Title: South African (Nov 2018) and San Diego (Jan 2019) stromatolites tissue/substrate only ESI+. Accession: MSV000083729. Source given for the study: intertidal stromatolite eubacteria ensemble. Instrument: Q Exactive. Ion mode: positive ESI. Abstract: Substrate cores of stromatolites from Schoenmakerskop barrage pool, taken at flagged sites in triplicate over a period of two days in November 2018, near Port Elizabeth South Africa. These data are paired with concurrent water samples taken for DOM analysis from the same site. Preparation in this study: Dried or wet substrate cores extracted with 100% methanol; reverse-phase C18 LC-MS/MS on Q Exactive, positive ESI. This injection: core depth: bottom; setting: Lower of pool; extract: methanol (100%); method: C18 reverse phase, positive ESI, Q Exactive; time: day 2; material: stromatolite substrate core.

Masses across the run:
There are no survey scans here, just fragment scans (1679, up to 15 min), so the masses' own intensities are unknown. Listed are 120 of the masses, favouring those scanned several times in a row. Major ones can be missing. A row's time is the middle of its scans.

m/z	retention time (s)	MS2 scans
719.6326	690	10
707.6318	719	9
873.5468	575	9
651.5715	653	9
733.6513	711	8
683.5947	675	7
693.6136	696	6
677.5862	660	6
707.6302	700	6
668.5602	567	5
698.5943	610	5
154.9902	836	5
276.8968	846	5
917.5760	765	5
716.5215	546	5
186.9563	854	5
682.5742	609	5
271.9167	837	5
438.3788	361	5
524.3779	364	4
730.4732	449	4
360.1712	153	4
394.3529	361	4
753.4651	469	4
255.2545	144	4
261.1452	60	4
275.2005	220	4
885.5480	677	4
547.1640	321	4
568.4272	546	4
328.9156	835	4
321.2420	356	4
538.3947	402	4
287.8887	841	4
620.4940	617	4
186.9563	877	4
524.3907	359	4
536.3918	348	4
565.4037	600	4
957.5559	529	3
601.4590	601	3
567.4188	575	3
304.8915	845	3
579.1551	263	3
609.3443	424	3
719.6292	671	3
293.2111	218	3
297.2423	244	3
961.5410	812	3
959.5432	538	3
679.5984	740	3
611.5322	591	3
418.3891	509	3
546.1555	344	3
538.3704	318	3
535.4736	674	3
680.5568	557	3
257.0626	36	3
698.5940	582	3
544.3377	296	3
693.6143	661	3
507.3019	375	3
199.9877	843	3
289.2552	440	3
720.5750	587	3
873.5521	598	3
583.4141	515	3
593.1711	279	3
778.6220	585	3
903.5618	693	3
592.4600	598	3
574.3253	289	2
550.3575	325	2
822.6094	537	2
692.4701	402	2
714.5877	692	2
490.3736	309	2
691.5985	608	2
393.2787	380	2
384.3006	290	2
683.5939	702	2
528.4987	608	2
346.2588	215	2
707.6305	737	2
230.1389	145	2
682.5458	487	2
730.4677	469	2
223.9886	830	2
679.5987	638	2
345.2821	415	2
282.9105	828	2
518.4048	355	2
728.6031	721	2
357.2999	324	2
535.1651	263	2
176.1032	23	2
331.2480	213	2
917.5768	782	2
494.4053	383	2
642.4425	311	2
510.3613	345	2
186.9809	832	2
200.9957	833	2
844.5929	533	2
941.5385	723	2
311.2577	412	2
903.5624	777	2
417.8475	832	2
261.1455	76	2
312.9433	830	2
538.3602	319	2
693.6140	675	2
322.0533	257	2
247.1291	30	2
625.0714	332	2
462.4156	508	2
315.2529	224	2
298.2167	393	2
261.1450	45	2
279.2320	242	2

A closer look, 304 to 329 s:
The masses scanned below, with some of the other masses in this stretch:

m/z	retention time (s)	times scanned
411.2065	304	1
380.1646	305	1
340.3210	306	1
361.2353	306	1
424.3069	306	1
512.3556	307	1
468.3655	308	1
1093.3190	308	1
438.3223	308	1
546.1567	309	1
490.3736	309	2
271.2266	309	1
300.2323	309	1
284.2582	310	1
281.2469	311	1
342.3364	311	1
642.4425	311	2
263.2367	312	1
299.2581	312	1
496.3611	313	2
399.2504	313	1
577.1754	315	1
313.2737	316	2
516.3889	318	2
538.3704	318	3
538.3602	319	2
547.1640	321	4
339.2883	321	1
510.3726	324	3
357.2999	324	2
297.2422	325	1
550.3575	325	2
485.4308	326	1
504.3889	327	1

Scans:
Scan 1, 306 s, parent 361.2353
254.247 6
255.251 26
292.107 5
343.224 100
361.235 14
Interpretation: Best ion formula, uncertain: C20H34NaO4+. Estimated probability 0.82.
Annotated peaks: 343.224 = C20H32NaO3+; 361.235 = C20H34NaO4+ precursor

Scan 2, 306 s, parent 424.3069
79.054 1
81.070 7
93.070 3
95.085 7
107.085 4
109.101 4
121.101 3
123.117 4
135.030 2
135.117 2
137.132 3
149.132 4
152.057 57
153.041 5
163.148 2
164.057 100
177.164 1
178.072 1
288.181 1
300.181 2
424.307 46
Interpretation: Best ion formula, uncertain: C25H38N5O+. Estimated probability 0.54.
Annotated peaks: 81.070 = C6H9+; 95.085 = C7H11+; 107.085 = C8H11+; 109.101 = C8H13+; 149.132 = C11H17+; 152.057 = C5H6N5O+; 164.057 = C6H6N5O+; 424.307 = C25H38N5O+ precursor
Candidates for C25H37N5O [M+H]+, with the chance of each: 17% C=C1CCCC2C1(C)CCC(C)C2(C)CCC1(C)CCn2cnc3ncnc(c32)N1O; 6% C=C1CCC2C(C)(C)CCCC2(C)C1CCC(C)=CCn1c(=O)[nH]c2ncnc(N)c21 (in silico); 77% other

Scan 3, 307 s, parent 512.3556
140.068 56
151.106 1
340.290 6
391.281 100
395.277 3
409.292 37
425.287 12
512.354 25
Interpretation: Best ion formula, uncertain: C26H51NNaO7+. This ion alone may not settle the call. Estimated probability 0.88.
Annotated peaks: 140.068 = C5H11NNaO2+; 391.281 = C22H40NaO4+; 409.292 = C22H42NaO5+; 425.287 = C22H42NaO6+; 512.354 = C26H51NNaO7+ precursor

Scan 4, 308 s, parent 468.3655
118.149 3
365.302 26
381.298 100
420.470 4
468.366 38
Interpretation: Best ion formula, uncertain: C25H51NNaO5+. Estimated probability 0.68.
Annotated peaks: 365.302 = C21H42NaO3+; 381.298 = C21H42NaO4+; 468.366 = C25H51NNaO5+ precursor

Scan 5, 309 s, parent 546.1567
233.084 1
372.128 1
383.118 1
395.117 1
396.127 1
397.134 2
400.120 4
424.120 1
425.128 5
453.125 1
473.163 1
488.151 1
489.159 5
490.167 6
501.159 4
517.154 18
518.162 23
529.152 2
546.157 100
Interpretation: Tentative formulas, best first: C21H28N3O14+ 0.10. Losses from the precursor: CO to 518.162.

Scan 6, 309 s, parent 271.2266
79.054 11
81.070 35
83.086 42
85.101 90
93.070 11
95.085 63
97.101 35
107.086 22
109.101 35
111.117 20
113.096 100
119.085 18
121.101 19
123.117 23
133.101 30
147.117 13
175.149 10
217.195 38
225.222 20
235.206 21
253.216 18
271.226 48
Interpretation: Ion C16H31O3+, likely [M+H]+ of C16H30O3; structure open. Estimated probability 0.94.
Annotated peaks: 79.054 = C6H7+; 81.070 = C6H9+; 83.086 = C6H11+; 85.101 = C6H13+; 93.070 = C7H9+; 95.085 = C7H11+; 97.101 = C7H13+; 107.086 = C8H11+; 109.101 = C8H13+; 111.117 = C8H15+; 113.096 = C7H13O+; 119.085 = C9H11+; 121.101 = C9H13+; 123.117 = C9H15+; 133.101 = C10H13+; 147.117 = C11H15+; 175.149 = C13H19+; 217.195 = C16H25+; 225.222 = C15H29O+; 235.206 = C16H27O+; 253.216 = C16H29O2+; 271.226 = C16H31O3+ precursor
Candidates for C16H30O3 [M+H]+, with the chance of each: 27% 10-keto palmitic acid, CCCCCCC(=O)CCCCCCCCC(=O)O; 73% other

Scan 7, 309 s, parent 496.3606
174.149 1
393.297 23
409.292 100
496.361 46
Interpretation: Best ion formula, uncertain: C26H51NNaO6+. A better scan would help confirm this. Estimated probability 0.72.
Annotated peaks: 393.297 = C22H42NaO4+; 409.292 = C22H42NaO5+; 496.361 = C26H51NNaO6+ precursor

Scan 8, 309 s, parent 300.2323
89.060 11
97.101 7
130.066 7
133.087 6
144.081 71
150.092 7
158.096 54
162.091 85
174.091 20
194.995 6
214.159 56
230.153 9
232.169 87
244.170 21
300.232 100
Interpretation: Composition C20H30NO+; not identified further. Estimated probability 0.94.
Annotated peaks: 97.101 = C7H13+; 130.066 = C9H8N+; 144.081 = C10H10N+; 150.092 = C9H12NO+; 158.096 = C11H12N+; 162.091 = C10H12NO+; 174.091 = C11H12NO+; 214.159 = C15H20N+; 230.153 = C15H20NO+; 232.169 = C15H22NO+; 244.170 = C16H22NO+; 300.232 = C20H30NO+ precursor

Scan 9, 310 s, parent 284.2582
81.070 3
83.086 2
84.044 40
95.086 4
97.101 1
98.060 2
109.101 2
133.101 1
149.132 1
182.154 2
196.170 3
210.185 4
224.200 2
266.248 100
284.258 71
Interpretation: Ion C17H34NO2+, likely [M+H]+ of C17H33NO2; structure open. Estimated probability 0.91.
Annotated peaks: 84.044 = C4H6NO+; 266.248 = C17H32NO+; 284.258 = C17H34NO2+ precursor

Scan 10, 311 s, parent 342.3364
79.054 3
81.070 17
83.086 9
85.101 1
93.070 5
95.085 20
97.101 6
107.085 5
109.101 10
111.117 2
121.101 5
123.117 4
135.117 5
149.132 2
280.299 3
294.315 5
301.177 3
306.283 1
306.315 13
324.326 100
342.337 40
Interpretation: Ion C21H44NO2+, likely [M+H]+ of C21H43NO2; structure open. Estimated probability 0.97.
Annotated peaks: 81.070 = C6H9+; 83.086 = C6H11+; 93.070 = C7H9+; 95.085 = C7H11+; 97.101 = C7H13+; 107.085 = C8H11+; 109.101 = C8H13+; 121.101 = C9H13+; 135.117 = C10H15+; 294.315 = C20H40N+; 306.315 = C21H40N+; 324.326 = C21H42NO+; 342.337 = C21H44NO2+ precursor

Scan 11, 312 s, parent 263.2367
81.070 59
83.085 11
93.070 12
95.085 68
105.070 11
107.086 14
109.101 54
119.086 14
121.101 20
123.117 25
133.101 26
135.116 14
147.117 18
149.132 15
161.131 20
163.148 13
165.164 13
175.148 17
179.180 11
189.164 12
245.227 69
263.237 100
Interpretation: Composition C18H31O+; not identified further. Estimated probability 1.00. Class: Fatty Acyls.
Annotated peaks: 81.070 = C6H9+; 83.085 = C6H11+; 93.070 = C7H9+; 95.085 = C7H11+; 105.070 = C8H9+; 107.086 = C8H11+; 109.101 = C8H13+; 119.086 = C9H11+; 121.101 = C9H13+; 123.117 = C9H15+; 133.101 = C10H13+; 135.116 = C10H15+; 147.117 = C11H15+; 149.132 = C11H17+; 163.148 = C12H19+; 165.164 = C12H21+; 175.148 = C13H19+; 179.180 = C13H23+; 189.164 = C14H21+; 245.227 = C18H29+; 263.237 = C18H31O+ precursor

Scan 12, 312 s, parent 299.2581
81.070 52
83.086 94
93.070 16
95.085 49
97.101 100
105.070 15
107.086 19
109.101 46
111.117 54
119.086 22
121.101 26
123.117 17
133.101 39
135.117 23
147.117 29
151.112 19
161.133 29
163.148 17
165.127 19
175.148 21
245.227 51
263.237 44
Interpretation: Ion C18H35O3+, likely [M+H]+ of C18H34O3; structure open. Estimated probability 0.80.
Annotated peaks: 81.070 = C6H9+; 83.086 = C6H11+; 93.070 = C7H9+; 95.085 = C7H11+; 97.101 = C7H13+; 105.070 = C8H9+; 107.086 = C8H11+; 109.101 = C8H13+; 111.117 = C8H15+; 119.086 = C9H11+; 121.101 = C9H13+; 123.117 = C9H15+; 133.101 = C10H13+; 135.117 = C10H15+; 147.117 = C11H15+; 151.112 = C10H15O+; 161.133 = C12H17+; 163.148 = C12H19+; 245.227 = C18H29+; 263.237 = C18H31O+
Candidates for C18H34O3 [M+H]+, with the chance of each: 15% FA 18:1+1O, CCCCCCCCC1OC1CCCCCCCC(=O)O; 5% 10-Oxooctadecanoic acid, CCCCCCCCC(=O)CCCCCCCCC(=O)O; 4% 12-Oxooctadecanoic acid, CCCCCCC(=O)CCCCCCCCCCC(=O)O; 76% other

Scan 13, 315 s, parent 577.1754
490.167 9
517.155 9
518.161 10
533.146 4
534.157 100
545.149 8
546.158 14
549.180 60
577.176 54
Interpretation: Tentative formulas, best first: C24H33O16+ 0.82. Top candidate: [M+H]+ of C24H32O16. Under C24H33O16+: fragments: 549.180 C23H33O15+, 545.149 C23H29O15+, 517.155 C22H29O14+. Losses from the precursor: CO to 549.180.

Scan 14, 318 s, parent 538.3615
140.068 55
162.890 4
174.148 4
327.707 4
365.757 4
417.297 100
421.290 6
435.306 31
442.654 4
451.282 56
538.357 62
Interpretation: Tentative formulas, best first: C30H49N3NaO4+ 0.10.

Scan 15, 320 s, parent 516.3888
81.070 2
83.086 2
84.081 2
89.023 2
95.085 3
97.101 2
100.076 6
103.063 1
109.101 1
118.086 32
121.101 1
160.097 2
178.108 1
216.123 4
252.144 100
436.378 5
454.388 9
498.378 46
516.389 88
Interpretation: [M+H]+ of C28H53NO7; a weak lead is LDGCC 18:1, CCCCCCCCC=CCCCCCCCC(=O)OCC(O)COC(OCC[N+](C)(C)C)C(=O)[O-] or something close to it. Estimated probability 0.70.
Annotated peaks: 100.076 = C5H10NO+; 118.086 = C5H12NO2+; 252.144 = C10H22NO6+; 436.378 = C27H50NO3+; 454.388 = C27H52NO4+; 498.378 = C28H52NO6+; 516.389 = C28H54NO7+ precursor
Candidates for C28H53NO7 [M+H]+, with the chance of each: 28% LDGCC 18:1, CCCCCCCCC=CCCCCCCCC(=O)OCC(O)COC(OCC[N+](C)(C)C)C(=O)[O-]; 72% other

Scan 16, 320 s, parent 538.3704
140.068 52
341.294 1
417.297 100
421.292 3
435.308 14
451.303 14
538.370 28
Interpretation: Elutes with scan 15, and the two masses fit one molecule, C28H53NO7, as [M+H]+ there and [M+Na]+ here. That would make the ion C28H53NNaO7+.
Annotated peaks: 140.068 = C5H11NNaO2+; 417.297 = C24H42NaO4+; 435.308 = C24H44NaO5+; 451.303 = C24H44NaO6+; 538.370 = C28H53NNaO7+ precursor

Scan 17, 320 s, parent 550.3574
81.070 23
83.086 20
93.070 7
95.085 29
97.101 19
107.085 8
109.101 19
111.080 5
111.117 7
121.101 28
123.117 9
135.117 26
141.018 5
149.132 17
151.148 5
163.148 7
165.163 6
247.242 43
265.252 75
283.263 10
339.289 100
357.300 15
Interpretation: Ion C27H52NO10+, likely [M+NH4]+ of C27H48O10; structure open. Estimated probability 0.99.
Annotated peaks: 81.070 = C6H9+; 83.086 = C6H11+; 93.070 = C7H9+; 95.085 = C7H11+; 97.101 = C7H13+; 107.085 = C8H11+; 109.101 = C8H13+; 111.080 = C7H11O+; 111.117 = C8H15+; 121.101 = C9H13+; 123.117 = C9H15+; 135.117 = C10H15+; 141.018 = C6H5O4+; 149.132 = C11H17+; 151.148 = C11H19+; 163.148 = C12H19+; 165.163 = C12H21+; 247.242 = C18H31+; 265.252 = C18H33O+; 283.263 = C18H35O2+; 339.289 = C21H39O3+; 357.300 = C21H41O4+
Candidates for C27H48O10 [M+NH4]+, with the chance of each: 6% CCCCCCCCC=CCCCCCCCC(=O)OCC(O)COC1OC(C(=O)O)C(O)C(O)C1O (in silico); 6% CCCCCCCCC=CCCCCCCCC(=O)OCC(CO)OC1OC(C(=O)O)C(O)C(O)C1O (in silico); 88% other

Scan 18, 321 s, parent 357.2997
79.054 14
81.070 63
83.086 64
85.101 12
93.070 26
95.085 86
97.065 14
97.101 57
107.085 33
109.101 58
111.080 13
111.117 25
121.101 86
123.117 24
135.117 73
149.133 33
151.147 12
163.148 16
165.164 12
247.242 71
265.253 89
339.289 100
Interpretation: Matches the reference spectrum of MG 18:1: C21H40O4, ion [M+H]+. Compound class: monoacylglycerol.
Annotated peaks: 81.070 = C6H9+; 83.086 = C6H11+; 85.101 = C6H13+; 93.070 = C7H9+; 95.085 = C7H11+; 97.065 = C6H9O+; 97.101 = C7H13+; 107.085 = C8H11+; 109.101 = C8H13+; 111.080 = C7H11O+; 111.117 = C8H15+; 121.101 = C9H13+; 123.117 = C9H15+; 135.117 = C10H15+; 149.133 = C11H17+; 151.147 = C11H19+; 163.148 = C12H19+; 165.164 = C12H21+; 247.242 = C18H31+; 265.253 = C18H33O+; 339.289 = C21H39O3+

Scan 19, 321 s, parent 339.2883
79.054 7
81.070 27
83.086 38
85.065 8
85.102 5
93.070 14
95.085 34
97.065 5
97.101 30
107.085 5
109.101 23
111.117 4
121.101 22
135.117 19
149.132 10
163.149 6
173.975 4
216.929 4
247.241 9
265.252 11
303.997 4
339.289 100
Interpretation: Elutes with scan 18, and the two masses fit one molecule, C21H40O4, as [M+H]+ there and [M+H-H2O]+ here. So this ion is probably C21H39O3+.
Annotated peaks: 79.054 = C6H7+; 81.070 = C6H9+; 83.086 = C6H11+; 85.065 = C5H9O+; 85.102 = C6H13+; 93.070 = C7H9+; 95.085 = C7H11+; 97.065 = C6H9O+; 97.101 = C7H13+; 107.085 = C8H11+; 109.101 = C8H13+; 111.117 = C8H15+; 121.101 = C9H13+; 135.117 = C10H15+; 149.132 = C11H17+; 163.149 = C12H19+; 247.241 = C18H31+; 265.252 = C18H33O+; 339.289 = C21H39O3+ precursor

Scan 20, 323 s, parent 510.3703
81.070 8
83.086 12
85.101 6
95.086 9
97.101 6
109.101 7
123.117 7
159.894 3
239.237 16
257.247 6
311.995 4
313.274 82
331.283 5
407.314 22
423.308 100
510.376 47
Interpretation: Low-mass fragments fit 123.117 C9H15+, 109.101 C8H13+, 97.101 C7H13+, 95.086 C7H11+, 85.101 C6H13+, 83.086 C6H11+, 81.070 C6H9+.

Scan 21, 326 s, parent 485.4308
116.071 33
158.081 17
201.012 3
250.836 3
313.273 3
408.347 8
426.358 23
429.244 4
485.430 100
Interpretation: Tentative formulas, best first: C28H57N2O4+ 0.88. Under C28H57N2O4+: peaks explained: 426.358 C25H48NO4+, 408.347 C25H46NO3+, 313.273 C19H37O3+, 158.081 C7H12NO3+, 116.071 C5H10NO2+. Losses from the precursor: C3H9N to 426.358.

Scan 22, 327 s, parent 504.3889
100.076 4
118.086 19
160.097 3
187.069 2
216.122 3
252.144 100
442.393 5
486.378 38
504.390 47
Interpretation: Formula C27H53NO7 ([M+H]+), rings plus double bonds: 2. No structure assigned.
Annotated peaks: 100.076 = C5H10NO+; 118.086 = C5H12NO2+; 252.144 = C10H22NO6+; 486.378 = C27H52NO6+; 504.390 = C27H54NO7+ precursor

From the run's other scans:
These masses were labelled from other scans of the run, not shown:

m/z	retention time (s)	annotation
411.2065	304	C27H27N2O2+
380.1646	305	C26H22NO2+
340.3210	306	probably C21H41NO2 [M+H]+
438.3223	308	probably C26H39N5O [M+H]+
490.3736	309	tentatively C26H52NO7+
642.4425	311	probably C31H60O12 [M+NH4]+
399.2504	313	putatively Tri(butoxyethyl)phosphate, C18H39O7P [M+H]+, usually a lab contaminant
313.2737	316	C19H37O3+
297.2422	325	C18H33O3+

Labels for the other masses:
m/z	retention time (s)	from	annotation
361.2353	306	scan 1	tentatively C20H34NaO4+
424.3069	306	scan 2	tentatively C25H38N5O+
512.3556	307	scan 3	tentatively C26H51NNaO7+
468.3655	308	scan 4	tentatively C25H51NNaO5+
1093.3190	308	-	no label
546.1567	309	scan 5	no label
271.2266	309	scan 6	probably C16H30O3 [M+H]+
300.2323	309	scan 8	C20H30NO+
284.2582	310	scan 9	probably C17H33NO2 [M+H]+
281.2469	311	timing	probably [M+H-H2O]+ of the molecule that gives 299.2581 (C18H34O3)
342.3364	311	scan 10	probably C21H43NO2 [M+H]+
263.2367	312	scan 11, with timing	probably [M+H-2H2O]+ of the molecule that gives 299.2581 (C18H34O3)
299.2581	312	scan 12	probably C18H34O3 [M+H]+
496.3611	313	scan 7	tentatively C26H51NNaO6+
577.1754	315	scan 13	no label
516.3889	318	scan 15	tentatively LDGCC 18:1 or an isomer, C28H53NO7 [M+H]+
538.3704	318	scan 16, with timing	probably [M+Na]+ of the molecule that gives 516.3889 (tentatively LDGCC 18:1 or an isomer)
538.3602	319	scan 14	no label
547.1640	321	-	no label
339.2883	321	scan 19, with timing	probably [M+H-H2O]+ of the molecule that gives 357.2999 (putatively MG 18:1)
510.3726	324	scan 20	no label
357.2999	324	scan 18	putatively MG 18:1, C21H40O4 [M+H]+
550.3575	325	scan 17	probably C27H48O10 [M+NH4]+
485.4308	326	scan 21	no label
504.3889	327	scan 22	probably C27H53NO7 [M+H]+

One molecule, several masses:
- At 312 s, 3 masses probably come from one molecule, C18H34O3: 299.2581 [M+H]+, 281.2469 [M+H-H2O]+ and 263.2367 [M+H-2H2O]+.
- At 318 s, 2 masses probably come from one molecule, tentatively LDGCC 18:1 or an isomer (C28H53NO7): 516.3889 [M+H]+ and 538.3704 [M+Na]+.
- At 324 s, 2 masses probably come from one molecule, putatively MG 18:1 (C21H40O4): 357.2999 [M+H]+ and 339.2883 [M+H-H2O]+.